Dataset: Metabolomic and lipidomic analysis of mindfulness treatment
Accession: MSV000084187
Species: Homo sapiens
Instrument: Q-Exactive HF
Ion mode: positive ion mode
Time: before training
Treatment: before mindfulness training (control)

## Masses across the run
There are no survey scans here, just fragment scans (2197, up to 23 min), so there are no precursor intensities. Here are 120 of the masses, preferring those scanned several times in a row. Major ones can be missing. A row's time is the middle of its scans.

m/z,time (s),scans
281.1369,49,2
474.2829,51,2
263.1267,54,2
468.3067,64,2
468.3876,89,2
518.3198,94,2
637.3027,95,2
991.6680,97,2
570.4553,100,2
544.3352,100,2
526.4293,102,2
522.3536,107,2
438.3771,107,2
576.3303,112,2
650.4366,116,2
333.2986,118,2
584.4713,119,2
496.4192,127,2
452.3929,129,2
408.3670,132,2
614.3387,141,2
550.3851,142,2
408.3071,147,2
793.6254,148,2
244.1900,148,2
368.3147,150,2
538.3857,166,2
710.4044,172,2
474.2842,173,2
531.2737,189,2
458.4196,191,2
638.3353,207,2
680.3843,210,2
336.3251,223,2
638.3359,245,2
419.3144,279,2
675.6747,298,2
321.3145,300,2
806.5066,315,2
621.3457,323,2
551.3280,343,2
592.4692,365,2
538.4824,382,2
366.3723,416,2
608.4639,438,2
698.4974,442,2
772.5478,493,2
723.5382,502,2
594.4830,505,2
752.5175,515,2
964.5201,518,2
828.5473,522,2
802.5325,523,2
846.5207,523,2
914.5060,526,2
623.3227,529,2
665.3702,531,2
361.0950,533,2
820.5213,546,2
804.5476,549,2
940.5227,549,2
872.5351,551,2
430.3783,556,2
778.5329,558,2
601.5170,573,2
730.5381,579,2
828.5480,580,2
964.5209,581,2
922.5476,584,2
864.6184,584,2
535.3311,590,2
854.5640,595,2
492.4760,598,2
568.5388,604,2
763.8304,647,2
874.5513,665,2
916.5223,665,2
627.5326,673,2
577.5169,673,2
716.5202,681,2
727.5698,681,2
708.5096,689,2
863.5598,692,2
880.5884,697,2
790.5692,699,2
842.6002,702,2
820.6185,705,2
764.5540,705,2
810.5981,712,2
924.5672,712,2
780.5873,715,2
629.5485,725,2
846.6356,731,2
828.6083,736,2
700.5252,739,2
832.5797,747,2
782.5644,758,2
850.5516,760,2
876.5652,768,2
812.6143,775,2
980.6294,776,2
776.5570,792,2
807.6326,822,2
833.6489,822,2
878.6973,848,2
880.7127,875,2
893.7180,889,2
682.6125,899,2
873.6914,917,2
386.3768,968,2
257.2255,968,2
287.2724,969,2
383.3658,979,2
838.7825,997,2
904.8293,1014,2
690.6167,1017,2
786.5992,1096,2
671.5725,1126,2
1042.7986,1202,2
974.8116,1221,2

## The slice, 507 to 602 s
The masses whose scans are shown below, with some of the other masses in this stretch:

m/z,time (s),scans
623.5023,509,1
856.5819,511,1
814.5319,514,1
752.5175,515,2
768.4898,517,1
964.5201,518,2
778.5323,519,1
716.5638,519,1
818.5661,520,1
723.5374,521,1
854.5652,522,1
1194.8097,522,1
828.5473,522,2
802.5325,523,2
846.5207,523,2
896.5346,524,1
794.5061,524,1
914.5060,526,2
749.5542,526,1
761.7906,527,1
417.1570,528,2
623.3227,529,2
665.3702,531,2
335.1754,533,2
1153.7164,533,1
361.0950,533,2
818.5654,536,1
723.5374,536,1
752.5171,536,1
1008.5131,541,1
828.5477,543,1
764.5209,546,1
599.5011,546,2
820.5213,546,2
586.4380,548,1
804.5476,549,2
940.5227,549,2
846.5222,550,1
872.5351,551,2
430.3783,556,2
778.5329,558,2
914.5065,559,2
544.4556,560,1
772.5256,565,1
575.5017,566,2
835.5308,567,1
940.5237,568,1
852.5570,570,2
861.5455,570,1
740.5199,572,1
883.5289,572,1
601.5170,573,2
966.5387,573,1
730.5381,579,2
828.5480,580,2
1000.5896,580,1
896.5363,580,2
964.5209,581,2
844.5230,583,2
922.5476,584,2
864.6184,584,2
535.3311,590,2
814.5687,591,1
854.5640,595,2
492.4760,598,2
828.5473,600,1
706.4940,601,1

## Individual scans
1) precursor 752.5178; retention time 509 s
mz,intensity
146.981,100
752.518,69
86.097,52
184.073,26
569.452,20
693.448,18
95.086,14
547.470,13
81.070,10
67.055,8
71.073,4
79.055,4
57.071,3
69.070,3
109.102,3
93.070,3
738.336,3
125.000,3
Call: Ion formula probably C40H76NNaO8P+. (p = 0.89). Likely class: Glycerophospholipids.
Fragment ions:
  752.518 precursor
  693.448 C37H67NaO8P+ (C3H9N lost)
  569.452 C35H62NaO4+
  547.470 C33H64NaO4+
  146.981 C2H5NaO4P+
  95.086 C7H11+
  86.097 C5H12N+
  81.070 C6H9+
  67.055 C5H7+

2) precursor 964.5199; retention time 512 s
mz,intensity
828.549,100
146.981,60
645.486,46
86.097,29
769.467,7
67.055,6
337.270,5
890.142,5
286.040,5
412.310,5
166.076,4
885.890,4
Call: Low-mass fragments fit 86.097 C5H12N+, 67.055 C5H7+. Possible markers: 86.097 (leucine or isoleucine immonium).

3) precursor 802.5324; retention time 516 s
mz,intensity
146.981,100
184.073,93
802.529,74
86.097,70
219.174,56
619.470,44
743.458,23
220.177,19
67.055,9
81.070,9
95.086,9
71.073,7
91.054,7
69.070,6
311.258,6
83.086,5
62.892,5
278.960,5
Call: Low-mass fragments fit 95.086 C7H11+, 91.054 C7H7+, 86.097 C5H12N+, 83.086 C6H11+, 81.070 C6H9+, 69.070 C5H9+, 67.055 C5H7+. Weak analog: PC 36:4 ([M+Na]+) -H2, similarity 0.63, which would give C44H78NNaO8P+.

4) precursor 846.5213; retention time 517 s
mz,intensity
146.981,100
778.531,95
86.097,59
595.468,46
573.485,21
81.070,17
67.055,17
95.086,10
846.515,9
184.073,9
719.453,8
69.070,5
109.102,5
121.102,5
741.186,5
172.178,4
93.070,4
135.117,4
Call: Low-mass fragments fit 95.086 C7H11+, 86.097 C5H12N+, 81.070 C6H9+, 69.070 C5H9+, 67.055 C5H7+.

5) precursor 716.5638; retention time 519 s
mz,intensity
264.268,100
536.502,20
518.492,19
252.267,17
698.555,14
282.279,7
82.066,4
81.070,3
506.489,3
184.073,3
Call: A weak lead: HexCer 34:1;O3, C40H77NO9, [M+H]+.

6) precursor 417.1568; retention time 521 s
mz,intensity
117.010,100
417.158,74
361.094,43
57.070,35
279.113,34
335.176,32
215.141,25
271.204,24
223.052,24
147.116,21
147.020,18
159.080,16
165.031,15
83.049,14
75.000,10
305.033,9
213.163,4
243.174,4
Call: [M+H]+ of C19H30O6P2; best candidate, uncertain: CC(C)(C)c1ccc(OP2OCC3(COP(O)OC3)CO2)c(C(C)(C)C)c1. (p = 0.63).
Structure candidates for C19H30O6P2 [M+H]+, most likely first:
  CC(C)(C)c1ccc(OP2OCC3(COP(O)OC3)CO2)c(C(C)(C)C)c1: 0.63
  something else: 0.37
Fragment ions:
  417.158 precursor
  279.113 C8H25O6P2+
  223.052 C11H12O3P+
  159.080 C11H11O+
  147.116 C11H15+
  147.020 C5H8O3P+
  83.049 C5H7O+
  57.070 C4H9+

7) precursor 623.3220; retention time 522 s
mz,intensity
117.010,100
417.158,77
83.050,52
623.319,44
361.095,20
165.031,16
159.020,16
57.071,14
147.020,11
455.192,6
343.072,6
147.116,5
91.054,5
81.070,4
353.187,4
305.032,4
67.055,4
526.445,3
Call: Low-mass fragments fit 83.050 C5H7O+, 57.071 C4H9+.

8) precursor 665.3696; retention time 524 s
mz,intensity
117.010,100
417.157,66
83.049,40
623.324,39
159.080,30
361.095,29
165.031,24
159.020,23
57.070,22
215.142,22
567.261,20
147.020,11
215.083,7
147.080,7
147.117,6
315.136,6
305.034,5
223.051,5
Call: Losses from the precursor: C3H6 to 623.324. Low-mass fragments fit 147.117 C11H15+, 83.049 C5H7O+, 57.070 C4H9+.

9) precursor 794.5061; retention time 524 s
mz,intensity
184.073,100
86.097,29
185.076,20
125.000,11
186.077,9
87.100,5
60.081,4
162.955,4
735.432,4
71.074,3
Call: A weak lead: PC 34:3, C42H78NO8P, [M+K]+. Another ion of the same compound would help confirm this. (p = 0.57).
Fragment ions:
  162.955 C2H5KO4P+
  86.097 C5H12N+
  60.081 C3H10N+

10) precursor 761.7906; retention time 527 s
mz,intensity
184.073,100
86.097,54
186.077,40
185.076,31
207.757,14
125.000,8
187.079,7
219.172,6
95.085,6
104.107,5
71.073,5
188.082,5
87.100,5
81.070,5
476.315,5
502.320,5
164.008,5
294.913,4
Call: Low-mass fragments fit 104.107 C5H14NO+, 95.085 C7H11+, 86.097 C5H12N+.

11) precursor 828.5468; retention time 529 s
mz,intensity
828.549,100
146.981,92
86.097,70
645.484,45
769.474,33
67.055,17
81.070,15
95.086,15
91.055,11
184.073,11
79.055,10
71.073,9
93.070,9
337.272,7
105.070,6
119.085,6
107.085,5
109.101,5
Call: Ion C46H80NNaO8P+, likely [M+Na]+ of C46H80NO8P; structure open. (p = 0.82).
Fragment ions:
  828.549 precursor
  337.272 C19H38NaO3+
  146.981 C2H5NaO4P+
  119.085 C9H11+
  109.101 C8H13+
  107.085 C8H11+
  105.070 C8H9+
  95.086 C7H11+
  93.070 C7H9+
  91.055 C7H7+
  86.097 C5H12N+
  81.070 C6H9+
  79.055 C6H7+
  67.055 C5H7+

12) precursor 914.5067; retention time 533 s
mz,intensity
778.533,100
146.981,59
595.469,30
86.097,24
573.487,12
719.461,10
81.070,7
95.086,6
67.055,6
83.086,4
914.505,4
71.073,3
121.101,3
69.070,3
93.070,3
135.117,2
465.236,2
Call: Low-mass fragments fit 95.086 C7H11+, 86.097 C5H12N+, 81.070 C6H9+, 67.055 C5H7+. Possible markers: 86.097 (leucine or isoleucine immonium).

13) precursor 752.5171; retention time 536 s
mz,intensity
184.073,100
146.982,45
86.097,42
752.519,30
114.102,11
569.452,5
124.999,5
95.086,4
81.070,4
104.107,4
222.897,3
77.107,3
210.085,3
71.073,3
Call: Ion formula probably C40H76NNaO8P+. (p = 0.89).
Fragment ions:
  752.519 precursor
  146.982 C2H5NaO4P+
  86.097 C5H12N+

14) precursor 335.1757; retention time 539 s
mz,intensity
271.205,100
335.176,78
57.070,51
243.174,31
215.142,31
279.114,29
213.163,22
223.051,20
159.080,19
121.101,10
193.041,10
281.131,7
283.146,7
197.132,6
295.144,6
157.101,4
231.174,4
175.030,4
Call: Losses from the precursor: C4H8 to 279.114. Low-mass fragments fit 121.101 C9H13+, 57.070 C4H9+.

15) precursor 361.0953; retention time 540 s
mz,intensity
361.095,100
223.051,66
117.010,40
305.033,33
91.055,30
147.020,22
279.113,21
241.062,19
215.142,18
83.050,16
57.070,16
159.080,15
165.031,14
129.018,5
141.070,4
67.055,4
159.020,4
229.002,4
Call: Reads as calcium adduct ion (CaC17H21O6+). (p = 0.58)

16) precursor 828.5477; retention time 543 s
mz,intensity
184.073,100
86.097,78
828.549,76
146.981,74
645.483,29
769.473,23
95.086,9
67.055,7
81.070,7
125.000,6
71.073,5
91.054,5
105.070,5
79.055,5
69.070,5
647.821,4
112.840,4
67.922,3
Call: Ion formula probably C46H80NNaO8P+. (p = 0.85).
Fragment ions:
  828.549 precursor
  146.981 C2H5NaO4P+
  105.070 C8H9+
  95.086 C7H11+
  91.054 C7H7+
  86.097 C5H12N+
  81.070 C6H9+
  79.055 C6H7+
  69.070 C5H9+
  67.055 C5H7+

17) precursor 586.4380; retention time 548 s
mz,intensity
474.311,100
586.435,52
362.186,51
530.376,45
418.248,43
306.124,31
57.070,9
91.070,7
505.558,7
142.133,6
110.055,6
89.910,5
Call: Losses from the precursor: C4H8 to 530.376. Low-mass fragments fit 57.070 C4H9+.

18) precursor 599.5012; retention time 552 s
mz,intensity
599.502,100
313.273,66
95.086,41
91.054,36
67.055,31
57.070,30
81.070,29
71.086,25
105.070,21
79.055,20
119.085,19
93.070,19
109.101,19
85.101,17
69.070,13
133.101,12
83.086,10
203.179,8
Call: Ion formula probably C39H67O4+. (p = 0.54).
Fragment ions:
  599.502 precursor
  203.179 C15H23+
  133.101 C10H13+
  119.085 C9H11+
  109.101 C8H13+
  105.070 C8H9+
  95.086 C7H11+
  93.070 C7H9+
  91.054 C7H7+
  85.101 C6H13+
  83.086 C6H11+
  81.070 C6H9+
  79.055 C6H7+
  71.086 C5H11+
  69.070 C5H9+
  67.055 C5H7+
  57.070 C4H9+

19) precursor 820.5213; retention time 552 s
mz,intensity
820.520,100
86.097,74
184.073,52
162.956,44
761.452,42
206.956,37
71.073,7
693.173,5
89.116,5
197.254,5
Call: Losses from the precursor: C3H9N to 761.452. Low-mass fragments fit 86.097 C5H12N+.

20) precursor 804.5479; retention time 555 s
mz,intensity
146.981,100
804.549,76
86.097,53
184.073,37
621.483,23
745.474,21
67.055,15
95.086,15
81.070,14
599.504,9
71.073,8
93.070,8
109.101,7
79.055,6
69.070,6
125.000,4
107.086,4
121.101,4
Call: Ion formula probably C44H80NNaO8P+. (p = 0.88).
Fragment ions:
  804.549 precursor
  599.504 C39H67O4+
  146.981 C2H5NaO4P+
  109.101 C8H13+
  95.086 C7H11+
  93.070 C7H9+
  86.097 C5H12N+
  81.070 C6H9+
  79.055 C6H7+
  69.070 C5H9+
  67.055 C5H7+

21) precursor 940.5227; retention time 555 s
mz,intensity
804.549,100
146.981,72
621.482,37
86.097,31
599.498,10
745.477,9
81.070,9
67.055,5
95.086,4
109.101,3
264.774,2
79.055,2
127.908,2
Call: Low-mass fragments fit 86.097 C5H12N+, 81.070 C6H9+. Possible markers: 86.097 (leucine or isoleucine immonium).

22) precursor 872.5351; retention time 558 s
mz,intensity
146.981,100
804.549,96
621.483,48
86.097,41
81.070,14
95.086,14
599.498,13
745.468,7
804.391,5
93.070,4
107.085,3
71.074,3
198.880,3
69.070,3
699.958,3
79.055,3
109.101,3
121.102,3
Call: Low-mass fragments fit 95.086 C7H11+, 86.097 C5H12N+, 81.070 C6H9+. Possible markers: 86.097 (leucine or isoleucine immonium).

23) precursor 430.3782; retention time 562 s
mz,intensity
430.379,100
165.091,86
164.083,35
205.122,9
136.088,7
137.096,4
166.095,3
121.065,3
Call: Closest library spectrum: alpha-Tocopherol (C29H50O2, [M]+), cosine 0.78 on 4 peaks; too weak to name it.

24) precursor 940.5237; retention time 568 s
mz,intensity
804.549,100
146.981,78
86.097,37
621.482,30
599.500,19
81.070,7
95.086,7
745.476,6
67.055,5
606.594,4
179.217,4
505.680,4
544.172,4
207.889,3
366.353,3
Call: Low-mass fragments fit 95.086 C7H11+, 86.097 C5H12N+, 81.070 C6H9+, 67.055 C5H7+. Possible markers: 86.097 (leucine or isoleucine immonium).

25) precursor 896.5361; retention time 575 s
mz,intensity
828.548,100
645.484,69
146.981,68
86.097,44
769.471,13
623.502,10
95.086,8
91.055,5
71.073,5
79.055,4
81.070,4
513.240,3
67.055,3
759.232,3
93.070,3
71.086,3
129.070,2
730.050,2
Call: Low-mass fragments fit 95.086 C7H11+, 86.097 C5H12N+. Possible markers: 86.097 (leucine or isoleucine immonium).

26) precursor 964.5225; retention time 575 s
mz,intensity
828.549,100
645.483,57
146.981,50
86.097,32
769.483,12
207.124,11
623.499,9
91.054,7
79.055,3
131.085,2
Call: Low-mass fragments fit 91.054 C7H7+, 86.097 C5H12N+. Possible markers: 86.097 (leucine or isoleucine immonium).

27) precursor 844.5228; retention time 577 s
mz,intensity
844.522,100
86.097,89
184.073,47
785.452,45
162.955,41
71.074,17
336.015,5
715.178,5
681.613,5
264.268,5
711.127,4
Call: Losses from the precursor: C3H9N to 785.452. Low-mass fragments fit 86.097 C5H12N+.

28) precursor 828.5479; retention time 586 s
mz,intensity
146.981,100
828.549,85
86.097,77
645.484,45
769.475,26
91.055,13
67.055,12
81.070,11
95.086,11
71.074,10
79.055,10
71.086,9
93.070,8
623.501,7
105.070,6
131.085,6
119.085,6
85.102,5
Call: Ion C46H80NNaO8P+, likely [M+Na]+ of C46H80NO8P; structure open. (p = 0.82).
Fragment ions:
  828.549 precursor
  146.981 C2H5NaO4P+
  131.085 C10H11+
  119.085 C9H11+
  105.070 C8H9+
  95.086 C7H11+
  93.070 C7H9+
  91.055 C7H7+
  86.097 C5H12N+
  85.102 C6H13+
  81.070 C6H9+
  79.055 C6H7+
  71.086 C5H11+
  67.055 C5H7+

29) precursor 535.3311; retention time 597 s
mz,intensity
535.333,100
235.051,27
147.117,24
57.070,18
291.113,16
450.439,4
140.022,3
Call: Ion formula probably C34H48O3P+. (p = 0.53).
Structure candidates for C34H47O3P [M+H]+, most likely first:
  bis(2,4-ditert-butylphenyl) phenyl phosphite, CC(C)(C)c1ccc(OP(Oc2ccccc2)Oc2ccc(C(C)(C)C)cc2C(C)(C)C)c(C(C)(C)C)c1: 0.19
  something else: 0.81
Fragment ions:
  535.333 precursor
  235.051 C12H12O3P+
  147.117 C11H15+
  57.070 C4H9+

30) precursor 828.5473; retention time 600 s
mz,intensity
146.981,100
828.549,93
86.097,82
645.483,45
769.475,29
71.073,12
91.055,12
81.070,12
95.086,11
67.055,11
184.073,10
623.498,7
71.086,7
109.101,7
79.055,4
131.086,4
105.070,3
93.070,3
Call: Ion C46H80NNaO8P+, likely [M+Na]+ of C46H80NO8P; structure open. (p = 0.83).
Fragment ions:
  828.549 precursor
  769.475 C43H71NaO8P+ (C3H9N lost)
  645.483 C34H71NaO7P+
  146.981 C2H5NaO4P+
  109.101 C8H13+
  95.086 C7H11+
  91.055 C7H7+
  86.097 C5H12N+
  81.070 C6H9+
  79.055 C6H7+
  71.086 C5H11+
  67.055 C5H7+

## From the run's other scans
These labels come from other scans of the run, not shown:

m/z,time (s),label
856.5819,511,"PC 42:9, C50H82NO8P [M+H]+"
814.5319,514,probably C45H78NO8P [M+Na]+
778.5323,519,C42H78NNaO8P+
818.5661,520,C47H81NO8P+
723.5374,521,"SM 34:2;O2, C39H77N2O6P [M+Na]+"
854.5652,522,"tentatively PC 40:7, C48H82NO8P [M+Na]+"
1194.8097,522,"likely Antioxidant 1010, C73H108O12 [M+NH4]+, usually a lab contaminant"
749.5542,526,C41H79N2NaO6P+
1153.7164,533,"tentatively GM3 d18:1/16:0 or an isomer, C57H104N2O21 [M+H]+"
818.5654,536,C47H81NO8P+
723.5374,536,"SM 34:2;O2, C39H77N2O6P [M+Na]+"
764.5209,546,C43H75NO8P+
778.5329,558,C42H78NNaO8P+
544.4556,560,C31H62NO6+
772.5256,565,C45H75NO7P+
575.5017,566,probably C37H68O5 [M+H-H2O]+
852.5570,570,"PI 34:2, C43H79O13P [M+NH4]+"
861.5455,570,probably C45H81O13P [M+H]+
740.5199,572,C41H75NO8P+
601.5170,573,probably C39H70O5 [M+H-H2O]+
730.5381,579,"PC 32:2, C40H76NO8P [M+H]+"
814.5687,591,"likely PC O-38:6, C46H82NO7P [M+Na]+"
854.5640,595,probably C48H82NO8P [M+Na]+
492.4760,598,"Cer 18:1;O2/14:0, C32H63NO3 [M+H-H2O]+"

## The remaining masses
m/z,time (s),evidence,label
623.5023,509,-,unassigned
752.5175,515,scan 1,tentatively C40H76NNaO8P+
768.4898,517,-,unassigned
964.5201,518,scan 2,unassigned
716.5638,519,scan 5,"tentatively HexCer 34:1;O3, C40H77NO9 [M+H]+"
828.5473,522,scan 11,probably C46H80NO8P [M+Na]+
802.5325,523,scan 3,unassigned
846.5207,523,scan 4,unassigned
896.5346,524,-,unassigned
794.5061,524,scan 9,"tentatively PC 34:3, C42H78NO8P [M+K]+"
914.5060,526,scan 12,unassigned
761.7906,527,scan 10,unassigned
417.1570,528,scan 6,"tentatively CC(C)(C)c1ccc(OP2OCC3(COP(O)OC3)CO2)c(C(C)(C)C)c1, C19H30O6P2 [M+H]+, usually a lab contaminant"
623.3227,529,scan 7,unassigned
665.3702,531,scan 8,unassigned
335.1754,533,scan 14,unassigned
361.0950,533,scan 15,probably a calcium adduct ion
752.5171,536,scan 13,tentatively C40H76NNaO8P+
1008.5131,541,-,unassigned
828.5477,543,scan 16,tentatively C46H80NNaO8P+
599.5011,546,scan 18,tentatively C39H67O4+
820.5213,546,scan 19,unassigned
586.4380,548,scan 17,unassigned
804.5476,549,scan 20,tentatively C44H80NNaO8P+
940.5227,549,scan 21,unassigned
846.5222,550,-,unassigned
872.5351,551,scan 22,unassigned
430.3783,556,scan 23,unassigned
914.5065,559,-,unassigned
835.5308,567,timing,probably [M+H]+ of the molecule that gives 852.5570 (PI 34:2)
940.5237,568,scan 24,unassigned
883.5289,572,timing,probably [M+Na]+ of the molecule that gives 861.5455 (C45H81O13P)
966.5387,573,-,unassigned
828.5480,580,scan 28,probably C46H80NO8P [M+Na]+
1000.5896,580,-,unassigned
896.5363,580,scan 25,unassigned
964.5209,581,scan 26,unassigned
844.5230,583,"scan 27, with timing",probably [M+K]+ of the molecule that gives 828.5480 (C46H80NO8P)
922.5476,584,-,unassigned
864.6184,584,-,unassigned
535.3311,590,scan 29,tentatively C34H48O3P+
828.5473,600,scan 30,probably C46H80NO8P [M+Na]+
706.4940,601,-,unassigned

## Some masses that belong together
- At 570 s, 2 masses probably come from one molecule, PI 34:2 (C43H79O13P): 852.5570 [M+NH4]+ and 835.5308 [M+H]+.
- At 570 s, 2 masses probably come from one molecule, C45H81O13P: 861.5455 [M+H]+ and 883.5289 [M+Na]+.
- At 580 s, 2 masses probably come from one molecule, C46H80NO8P: 828.5480 [M+Na]+ and 844.5230 [M+K]+.